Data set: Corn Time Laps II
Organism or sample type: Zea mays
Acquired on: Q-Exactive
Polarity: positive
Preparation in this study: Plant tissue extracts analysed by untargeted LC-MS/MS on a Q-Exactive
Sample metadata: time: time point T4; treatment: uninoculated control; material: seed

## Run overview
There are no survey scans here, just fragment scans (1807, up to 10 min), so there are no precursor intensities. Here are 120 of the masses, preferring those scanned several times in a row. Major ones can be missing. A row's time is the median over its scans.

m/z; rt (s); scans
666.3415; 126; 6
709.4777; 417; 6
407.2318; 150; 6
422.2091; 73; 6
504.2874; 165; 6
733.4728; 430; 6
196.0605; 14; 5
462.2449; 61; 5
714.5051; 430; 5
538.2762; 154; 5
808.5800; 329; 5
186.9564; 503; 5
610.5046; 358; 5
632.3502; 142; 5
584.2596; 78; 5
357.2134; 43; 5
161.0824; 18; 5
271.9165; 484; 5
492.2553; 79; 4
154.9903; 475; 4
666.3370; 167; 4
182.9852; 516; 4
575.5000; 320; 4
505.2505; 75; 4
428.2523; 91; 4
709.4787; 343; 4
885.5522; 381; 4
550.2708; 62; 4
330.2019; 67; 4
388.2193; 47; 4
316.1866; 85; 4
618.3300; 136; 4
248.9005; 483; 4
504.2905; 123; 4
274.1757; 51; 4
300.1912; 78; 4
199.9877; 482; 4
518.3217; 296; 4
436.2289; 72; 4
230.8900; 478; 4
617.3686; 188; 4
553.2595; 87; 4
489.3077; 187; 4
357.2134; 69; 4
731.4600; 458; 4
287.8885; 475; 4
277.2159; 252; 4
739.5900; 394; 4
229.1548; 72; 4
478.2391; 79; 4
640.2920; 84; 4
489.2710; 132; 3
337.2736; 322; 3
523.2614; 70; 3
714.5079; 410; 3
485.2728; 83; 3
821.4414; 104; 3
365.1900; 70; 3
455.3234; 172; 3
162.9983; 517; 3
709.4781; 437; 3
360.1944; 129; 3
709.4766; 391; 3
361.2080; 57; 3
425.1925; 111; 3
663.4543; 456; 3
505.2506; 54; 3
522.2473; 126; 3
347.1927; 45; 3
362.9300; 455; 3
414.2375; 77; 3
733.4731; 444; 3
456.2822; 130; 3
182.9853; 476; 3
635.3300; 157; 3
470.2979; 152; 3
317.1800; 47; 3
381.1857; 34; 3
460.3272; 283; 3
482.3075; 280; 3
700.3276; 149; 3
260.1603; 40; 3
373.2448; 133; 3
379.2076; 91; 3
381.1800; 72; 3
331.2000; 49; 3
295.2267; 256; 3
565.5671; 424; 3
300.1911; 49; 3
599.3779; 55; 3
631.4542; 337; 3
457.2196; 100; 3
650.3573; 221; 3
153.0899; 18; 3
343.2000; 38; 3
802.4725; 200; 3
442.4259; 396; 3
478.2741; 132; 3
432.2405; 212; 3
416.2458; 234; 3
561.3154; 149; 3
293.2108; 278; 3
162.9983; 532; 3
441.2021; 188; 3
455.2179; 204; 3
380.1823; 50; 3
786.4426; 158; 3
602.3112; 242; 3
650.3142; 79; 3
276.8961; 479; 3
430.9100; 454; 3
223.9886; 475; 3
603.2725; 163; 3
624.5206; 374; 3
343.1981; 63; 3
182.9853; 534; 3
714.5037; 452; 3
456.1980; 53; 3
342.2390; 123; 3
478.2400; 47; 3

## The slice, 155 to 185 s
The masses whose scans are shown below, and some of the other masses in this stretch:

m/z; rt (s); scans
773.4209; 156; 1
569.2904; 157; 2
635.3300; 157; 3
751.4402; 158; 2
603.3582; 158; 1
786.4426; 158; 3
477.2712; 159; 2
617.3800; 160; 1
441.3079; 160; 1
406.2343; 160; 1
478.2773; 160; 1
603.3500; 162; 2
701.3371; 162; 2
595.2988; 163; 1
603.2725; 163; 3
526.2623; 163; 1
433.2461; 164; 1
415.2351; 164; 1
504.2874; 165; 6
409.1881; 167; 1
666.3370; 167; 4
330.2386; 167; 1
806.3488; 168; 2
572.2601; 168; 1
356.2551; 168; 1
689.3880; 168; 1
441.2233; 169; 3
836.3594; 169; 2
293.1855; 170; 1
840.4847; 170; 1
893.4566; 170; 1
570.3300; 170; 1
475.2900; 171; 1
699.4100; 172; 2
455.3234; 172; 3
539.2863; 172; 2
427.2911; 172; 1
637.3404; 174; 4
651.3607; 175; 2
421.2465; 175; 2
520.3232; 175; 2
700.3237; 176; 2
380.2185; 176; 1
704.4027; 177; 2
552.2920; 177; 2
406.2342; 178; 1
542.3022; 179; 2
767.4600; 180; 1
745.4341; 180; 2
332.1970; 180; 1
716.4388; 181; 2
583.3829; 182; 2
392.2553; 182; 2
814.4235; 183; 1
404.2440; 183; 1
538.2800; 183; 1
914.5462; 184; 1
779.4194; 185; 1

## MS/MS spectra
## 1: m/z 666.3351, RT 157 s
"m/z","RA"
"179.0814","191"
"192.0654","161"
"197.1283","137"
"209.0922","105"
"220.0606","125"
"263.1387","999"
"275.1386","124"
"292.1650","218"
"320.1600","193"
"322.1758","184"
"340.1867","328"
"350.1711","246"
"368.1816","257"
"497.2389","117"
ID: Tentative composition C31H48N5O11+. A better scan would help confirm this. Confidence 0.69.

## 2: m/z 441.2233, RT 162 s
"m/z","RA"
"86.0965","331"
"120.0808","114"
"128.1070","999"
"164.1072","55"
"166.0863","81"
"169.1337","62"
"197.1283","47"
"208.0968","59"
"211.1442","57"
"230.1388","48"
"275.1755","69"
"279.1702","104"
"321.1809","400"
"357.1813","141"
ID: Neutral losses: C6H10O5 to 279.1702. Fragments: 357.1813 C20H25N2O4+, 321.1809 C17H25N2O4+, 128.1070 C7H14NO+, 86.0965 C5H12N+. Ion C21H33N2O8+, likely [M+H]+ of C21H32N2O8; structure open. Confidence 0.89. Class: Carboxylic acids and derivatives.
Ranked candidates for C21H32N2O8 [M+H]+: CC(C)CC(NC1OC(CO)C(O)C(O)C1O)C(=O)NC(Cc1ccccc1)C(=O)O (in silico) 0.11; something else 0.89

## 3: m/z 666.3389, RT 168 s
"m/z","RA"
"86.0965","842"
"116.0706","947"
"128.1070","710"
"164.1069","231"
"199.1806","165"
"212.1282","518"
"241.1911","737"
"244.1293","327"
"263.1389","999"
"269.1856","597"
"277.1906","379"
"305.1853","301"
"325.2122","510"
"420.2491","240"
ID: Ion C31H48N5O11+, likely [M+H]+ of C31H47N5O11; structure open. A better scan would help confirm this. Confidence 0.72.

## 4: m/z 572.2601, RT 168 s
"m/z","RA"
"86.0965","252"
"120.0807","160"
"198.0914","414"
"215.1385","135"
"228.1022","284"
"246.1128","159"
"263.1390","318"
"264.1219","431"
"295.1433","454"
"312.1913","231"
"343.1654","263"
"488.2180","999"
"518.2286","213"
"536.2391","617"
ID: Neutral losses: 2 H2O to 536.2391, 3 H2O to 518.2286. Assigned ions: 536.2391 C29H34N3O7+, 488.2180 C28H30N3O5+, 295.1433 C18H19N2O2+, 264.1219 C14H18NO4+, 263.1390 C14H19N2O3+, 198.0914 C13H12NO+. Ion C29H38N3O9+, likely [M+H]+ of C29H37N3O9; structure open. Confidence 0.82.

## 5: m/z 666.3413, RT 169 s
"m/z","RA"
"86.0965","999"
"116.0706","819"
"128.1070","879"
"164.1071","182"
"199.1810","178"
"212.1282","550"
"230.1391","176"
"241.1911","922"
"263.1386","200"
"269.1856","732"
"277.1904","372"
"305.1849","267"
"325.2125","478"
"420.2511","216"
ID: Fragments with one fitting formula: 116.0706 C5H10NO2+, 86.0965 C5H12N+. Often a marker: 86.0965 (leucine or isoleucine immonium); isomers are possible.

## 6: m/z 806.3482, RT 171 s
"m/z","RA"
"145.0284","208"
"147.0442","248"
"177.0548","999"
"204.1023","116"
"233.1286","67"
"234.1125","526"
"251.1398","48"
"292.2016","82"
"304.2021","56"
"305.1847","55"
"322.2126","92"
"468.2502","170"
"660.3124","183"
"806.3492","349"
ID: Ion C42H52N3O13+, likely [M+H]+ of C42H51N3O13; structure open. A better scan would help confirm this. Confidence 0.82.

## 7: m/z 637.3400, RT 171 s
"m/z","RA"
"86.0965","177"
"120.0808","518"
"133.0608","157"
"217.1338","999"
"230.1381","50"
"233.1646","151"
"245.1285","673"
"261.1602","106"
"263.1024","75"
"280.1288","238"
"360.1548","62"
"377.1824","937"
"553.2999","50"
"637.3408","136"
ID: Fragments with one fitting formula: 120.0808 C8H10N+, 86.0965 C5H12N+. Often a marker: 120.0808 (phenylalanine immonium), 86.0965 (leucine or isoleucine immonium); isomers are possible.

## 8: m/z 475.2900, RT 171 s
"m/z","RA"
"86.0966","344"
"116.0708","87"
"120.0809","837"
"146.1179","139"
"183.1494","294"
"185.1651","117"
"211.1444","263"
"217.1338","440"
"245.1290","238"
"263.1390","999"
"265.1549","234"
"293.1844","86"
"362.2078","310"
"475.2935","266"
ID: Assigned ions: 263.1390 C14H19N2O3+, 217.1338 C13H17N2O+, 120.0809 C8H10N+. Tentative composition C25H39N4O5+. Confidence 0.59.

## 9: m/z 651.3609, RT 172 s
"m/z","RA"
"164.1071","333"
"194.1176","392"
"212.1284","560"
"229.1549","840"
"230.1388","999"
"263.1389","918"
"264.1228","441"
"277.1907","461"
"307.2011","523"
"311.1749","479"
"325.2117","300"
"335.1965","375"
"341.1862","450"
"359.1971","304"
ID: Ion C32H51N4O10+, likely [M+H]+ of C32H50N4O10; structure open. A better scan would help confirm this. Confidence 0.71.

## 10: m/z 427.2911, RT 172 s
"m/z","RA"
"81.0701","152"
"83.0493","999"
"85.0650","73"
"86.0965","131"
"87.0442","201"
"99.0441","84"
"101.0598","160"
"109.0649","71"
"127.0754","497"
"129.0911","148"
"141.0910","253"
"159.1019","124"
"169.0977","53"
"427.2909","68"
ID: Fragments with one fitting formula: 159.1019 C8H15O3+, 87.0442 C4H7O2+, 86.0965 C5H12N+, 83.0493 C5H7O+, 81.0701 C6H9+. Formula candidates: C21H39N4O5+, score 0.21.

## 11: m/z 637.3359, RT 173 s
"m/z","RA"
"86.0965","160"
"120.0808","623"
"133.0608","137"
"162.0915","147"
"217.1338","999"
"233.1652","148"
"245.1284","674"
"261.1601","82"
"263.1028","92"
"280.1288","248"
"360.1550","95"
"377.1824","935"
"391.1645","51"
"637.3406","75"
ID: Fragments with one fitting formula: 120.0808 C8H10N+, 86.0965 C5H12N+. Often a marker: 120.0808 (phenylalanine immonium), 86.0965 (leucine or isoleucine immonium); isomers are possible.

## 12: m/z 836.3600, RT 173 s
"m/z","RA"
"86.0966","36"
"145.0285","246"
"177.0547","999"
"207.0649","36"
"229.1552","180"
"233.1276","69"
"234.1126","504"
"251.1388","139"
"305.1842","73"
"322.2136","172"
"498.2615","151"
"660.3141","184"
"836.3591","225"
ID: Assigned product ions: 234.1126 C13H16NO3+, 229.1552 C11H21N2O3+, 177.0547 C10H9O3+, 145.0285 C9H5O2+. Ion C43H54N3O14+, likely [M+H]+ of C43H53N3O14; structure open. Confidence 0.78.

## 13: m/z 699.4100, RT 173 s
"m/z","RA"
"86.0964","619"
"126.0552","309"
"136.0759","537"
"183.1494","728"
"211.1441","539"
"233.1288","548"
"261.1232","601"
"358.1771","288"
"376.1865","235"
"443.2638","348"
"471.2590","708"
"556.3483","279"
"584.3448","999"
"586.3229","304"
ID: Fragments with one fitting formula: 136.0759 C8H10NO+, 126.0552 C6H8NO2+, 86.0964 C5H12N+. Often a marker: 136.0759 (tyrosine immonium), 86.0964 (leucine or isoleucine immonium); isomers are possible.

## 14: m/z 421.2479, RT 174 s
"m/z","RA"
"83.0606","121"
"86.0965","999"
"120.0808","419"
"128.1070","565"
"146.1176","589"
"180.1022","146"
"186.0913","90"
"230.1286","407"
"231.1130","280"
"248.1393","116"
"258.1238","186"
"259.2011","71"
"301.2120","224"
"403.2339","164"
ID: Fragments with one fitting formula: 120.0808 C8H10N+, 86.0965 C5H12N+, 83.0606 C4H7N2+. Often a marker: 120.0808 (phenylalanine immonium), 86.0965 (leucine or isoleucine immonium); isomers are possible.

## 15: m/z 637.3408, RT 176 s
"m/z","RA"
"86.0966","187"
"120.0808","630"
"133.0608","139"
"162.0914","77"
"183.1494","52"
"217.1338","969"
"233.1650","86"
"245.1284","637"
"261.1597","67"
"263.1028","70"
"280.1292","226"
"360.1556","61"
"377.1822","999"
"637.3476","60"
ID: Fragments with one fitting formula: 120.0808 C8H10N+, 86.0966 C5H12N+. Often a marker: 120.0808 (phenylalanine immonium), 86.0966 (leucine or isoleucine immonium); isomers are possible.

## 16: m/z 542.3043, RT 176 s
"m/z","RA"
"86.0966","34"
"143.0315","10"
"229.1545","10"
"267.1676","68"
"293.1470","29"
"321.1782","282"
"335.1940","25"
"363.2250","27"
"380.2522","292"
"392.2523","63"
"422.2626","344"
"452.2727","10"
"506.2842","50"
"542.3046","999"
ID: Neutral losses: 2 H2O to 506.2842, C6H10O5 to 380.2522. Fragment formulas: 380.2522 C18H35N3NaO4+, 321.1782 C15H26N2NaO4+. Ion C24H45N3NaO9+, likely [M+Na]+ of C24H45N3O9; structure open. Confidence 0.71.

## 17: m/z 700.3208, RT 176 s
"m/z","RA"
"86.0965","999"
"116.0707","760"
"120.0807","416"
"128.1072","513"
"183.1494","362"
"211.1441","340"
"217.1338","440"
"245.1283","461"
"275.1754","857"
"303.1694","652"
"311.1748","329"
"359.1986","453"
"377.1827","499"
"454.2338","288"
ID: Fragments with one fitting formula: 120.0807 C8H10N+, 116.0707 C5H10NO2+, 86.0965 C5H12N+. Often a marker: 120.0807 (phenylalanine immonium), 86.0965 (leucine or isoleucine immonium); isomers are possible.

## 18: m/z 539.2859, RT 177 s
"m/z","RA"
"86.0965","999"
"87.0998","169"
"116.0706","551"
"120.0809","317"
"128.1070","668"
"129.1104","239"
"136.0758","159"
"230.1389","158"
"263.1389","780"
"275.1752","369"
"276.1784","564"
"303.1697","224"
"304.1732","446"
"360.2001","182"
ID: Fragments with one fitting formula: 120.0809 C8H10N+, 116.0706 C5H10NO2+, 86.0965 C5H12N+. Often a marker: 120.0809 (phenylalanine immonium), 86.0965 (leucine or isoleucine immonium); isomers are possible.

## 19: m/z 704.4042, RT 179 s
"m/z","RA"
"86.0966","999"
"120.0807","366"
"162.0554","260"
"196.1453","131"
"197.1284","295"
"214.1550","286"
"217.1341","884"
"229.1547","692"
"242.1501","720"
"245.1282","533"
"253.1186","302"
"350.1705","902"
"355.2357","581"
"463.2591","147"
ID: Fragments with one fitting formula: 120.0807 C8H10N+, 86.0966 C5H12N+. Often a marker: 120.0807 (phenylalanine immonium), 86.0966 (leucine or isoleucine immonium); isomers are possible.

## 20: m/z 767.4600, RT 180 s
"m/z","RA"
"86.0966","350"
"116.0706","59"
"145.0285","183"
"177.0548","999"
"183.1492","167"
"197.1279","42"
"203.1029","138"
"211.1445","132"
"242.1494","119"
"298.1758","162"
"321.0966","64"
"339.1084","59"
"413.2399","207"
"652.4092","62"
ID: Fragments with one fitting formula: 116.0706 C5H10NO2+, 86.0966 C5H12N+. Often a marker: 86.0966 (leucine or isoleucine immonium); isomers are possible.

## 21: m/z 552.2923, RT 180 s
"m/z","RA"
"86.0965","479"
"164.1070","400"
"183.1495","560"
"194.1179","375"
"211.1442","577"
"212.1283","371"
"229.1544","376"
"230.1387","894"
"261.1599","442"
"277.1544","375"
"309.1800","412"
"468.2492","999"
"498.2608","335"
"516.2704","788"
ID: Neutral losses: 2 H2O to 516.2704, 3 H2O to 498.2608. Fragment formulas: 516.2704 C27H38N3O7+, 468.2492 C26H34N3O5+, 230.1387 C11H20NO4+. Tentative composition C27H42N3O9+. Confidence 0.52.

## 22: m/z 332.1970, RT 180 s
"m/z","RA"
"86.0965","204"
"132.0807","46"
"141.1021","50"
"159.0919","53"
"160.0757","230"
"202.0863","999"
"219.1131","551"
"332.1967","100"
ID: Assigned product ions: 219.1131 C12H15N2O2+, 202.0863 C12H12NO2+. [M+H]+ of C18H25N3O3; a weak lead is COC(=O)C(Cc1c[nH]c2ccccc12)NC(=O)C(N)CC(C)C or something close to it. Confidence 0.61. Class: Carboxylic acids and derivatives.

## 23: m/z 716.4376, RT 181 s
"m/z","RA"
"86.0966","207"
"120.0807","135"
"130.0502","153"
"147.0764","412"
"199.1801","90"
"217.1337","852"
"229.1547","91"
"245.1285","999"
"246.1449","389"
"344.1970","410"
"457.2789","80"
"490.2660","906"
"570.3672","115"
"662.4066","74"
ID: Fragments: 490.2660 C24H36N5O6+, 344.1970 C19H26N3O3+, 245.1285 C14H17N2O2+, 217.1337 C13H17N2O+, 147.0764 C5H11N2O3+, 86.0966 C5H12N+. Ion C36H58N7O8+, likely [M+H]+ of C36H57N7O8; structure open. Confidence 0.88. Class: Polypeptides.

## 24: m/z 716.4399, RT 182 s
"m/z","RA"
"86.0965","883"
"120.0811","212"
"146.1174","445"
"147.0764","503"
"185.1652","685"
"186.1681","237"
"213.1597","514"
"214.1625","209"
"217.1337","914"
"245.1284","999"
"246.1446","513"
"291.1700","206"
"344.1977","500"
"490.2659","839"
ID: The ion is C31H67NNaO15+. Another ion of the same compound would help confirm this.

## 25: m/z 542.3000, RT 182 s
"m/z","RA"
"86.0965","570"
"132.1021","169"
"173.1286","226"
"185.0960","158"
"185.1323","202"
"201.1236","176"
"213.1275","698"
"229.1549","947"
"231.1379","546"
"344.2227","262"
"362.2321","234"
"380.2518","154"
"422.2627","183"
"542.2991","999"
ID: Fragments with one fitting formula: 86.0965 C5H12N+. Often a marker: 86.0965 (leucine or isoleucine immonium); isomers are possible.

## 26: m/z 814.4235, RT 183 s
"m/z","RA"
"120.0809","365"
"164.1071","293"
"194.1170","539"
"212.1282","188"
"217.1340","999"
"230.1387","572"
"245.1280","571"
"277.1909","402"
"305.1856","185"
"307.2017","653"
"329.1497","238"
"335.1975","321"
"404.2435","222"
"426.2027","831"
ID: Fragments with one fitting formula: 120.0809 C8H10N+. Often a marker: 120.0809 (phenylalanine immonium); isomers are possible.

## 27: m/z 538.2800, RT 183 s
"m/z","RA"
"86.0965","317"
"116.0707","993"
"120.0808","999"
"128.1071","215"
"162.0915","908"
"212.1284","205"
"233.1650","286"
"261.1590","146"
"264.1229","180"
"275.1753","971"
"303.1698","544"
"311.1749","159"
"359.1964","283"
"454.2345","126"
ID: Fragments: 303.1698 C17H23N2O3+, 275.1753 C16H23N2O2+, 162.0915 C10H12NO+, 120.0808 C8H10N+, 116.0707 C5H10NO2+, 86.0965 C5H12N+. Ion C26H40N3O9+, likely [M+H]+ of C26H39N3O9; structure open. Confidence 0.86. Class: Carboxylic acids and derivatives.
Ranked candidates for C26H39N3O9 [M+H]+: CC(C)CC(NC(=O)C(Cc1ccccc1)NCC(=O)C(O)C(O)C(O)CO)C(=O)N1CCCC1C(=O)O (in silico) 0.12; CC(C)CC(NC(=O)C(Cc1ccccc1)NC1OC(CO)C(O)C(O)C1O)C(=O)N1CCCC1C(=O)O (in silico) 0.03; something else 0.85

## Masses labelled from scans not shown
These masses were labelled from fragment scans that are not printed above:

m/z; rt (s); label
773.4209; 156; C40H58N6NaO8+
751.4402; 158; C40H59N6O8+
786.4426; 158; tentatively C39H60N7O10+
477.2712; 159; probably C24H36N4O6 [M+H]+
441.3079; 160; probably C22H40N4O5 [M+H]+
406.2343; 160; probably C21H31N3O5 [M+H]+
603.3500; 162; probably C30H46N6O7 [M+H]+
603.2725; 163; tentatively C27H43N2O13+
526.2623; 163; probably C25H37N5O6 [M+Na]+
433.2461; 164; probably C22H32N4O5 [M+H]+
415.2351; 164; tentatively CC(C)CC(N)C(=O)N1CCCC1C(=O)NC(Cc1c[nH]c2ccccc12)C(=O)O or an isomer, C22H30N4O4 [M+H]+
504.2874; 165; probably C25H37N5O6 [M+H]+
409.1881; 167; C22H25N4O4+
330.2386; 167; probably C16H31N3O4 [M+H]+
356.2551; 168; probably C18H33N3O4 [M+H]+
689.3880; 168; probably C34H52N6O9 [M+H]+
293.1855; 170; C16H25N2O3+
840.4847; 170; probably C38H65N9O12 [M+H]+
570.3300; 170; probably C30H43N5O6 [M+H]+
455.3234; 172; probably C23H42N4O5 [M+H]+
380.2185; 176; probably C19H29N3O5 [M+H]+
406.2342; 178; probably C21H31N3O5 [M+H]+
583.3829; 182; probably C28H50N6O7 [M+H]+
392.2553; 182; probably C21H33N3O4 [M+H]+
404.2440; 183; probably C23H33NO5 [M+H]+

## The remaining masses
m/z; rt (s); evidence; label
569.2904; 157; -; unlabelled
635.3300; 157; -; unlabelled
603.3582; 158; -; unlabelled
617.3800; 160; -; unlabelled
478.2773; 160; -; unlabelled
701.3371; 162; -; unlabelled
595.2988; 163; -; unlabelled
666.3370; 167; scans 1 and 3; probably C31H47N5O11 [M+H]+
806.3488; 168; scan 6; probably C42H51N3O13 [M+H]+
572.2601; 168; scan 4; probably C29H37N3O9 [M+H]+
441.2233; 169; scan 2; probably C21H32N2O8 [M+H]+
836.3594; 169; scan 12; probably C43H53N3O14 [M+H]+
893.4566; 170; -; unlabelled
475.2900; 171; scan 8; tentatively C25H39N4O5+
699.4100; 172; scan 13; unlabelled
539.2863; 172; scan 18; unlabelled
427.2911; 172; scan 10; unlabelled
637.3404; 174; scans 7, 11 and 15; unlabelled
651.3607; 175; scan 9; probably C32H50N4O10 [M+H]+
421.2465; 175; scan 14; unlabelled
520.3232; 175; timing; probably [M+H]+ of the molecule that gives 542.3022 (C24H45N3O9)
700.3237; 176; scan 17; unlabelled
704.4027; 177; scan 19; unlabelled
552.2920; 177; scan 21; tentatively C27H42N3O9+
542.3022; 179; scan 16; probably C24H45N3O9 [M+Na]+
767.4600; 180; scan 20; unlabelled
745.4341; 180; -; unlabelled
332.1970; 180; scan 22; tentatively COC(=O)C(Cc1c[nH]c2ccccc12)NC(=O)C(N)CC(C)C or an isomer, C18H25N3O3 [M+H]+
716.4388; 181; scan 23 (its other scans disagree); probably C36H57N7O8 [M+H]+
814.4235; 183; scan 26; unlabelled
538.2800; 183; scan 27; probably C26H39N3O9 [M+H]+
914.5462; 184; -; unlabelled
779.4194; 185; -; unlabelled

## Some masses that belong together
- At 179 s, 2 masses probably come from one molecule, C24H45N3O9: 542.3022 [M+Na]+ and 520.3232 [M+H]+.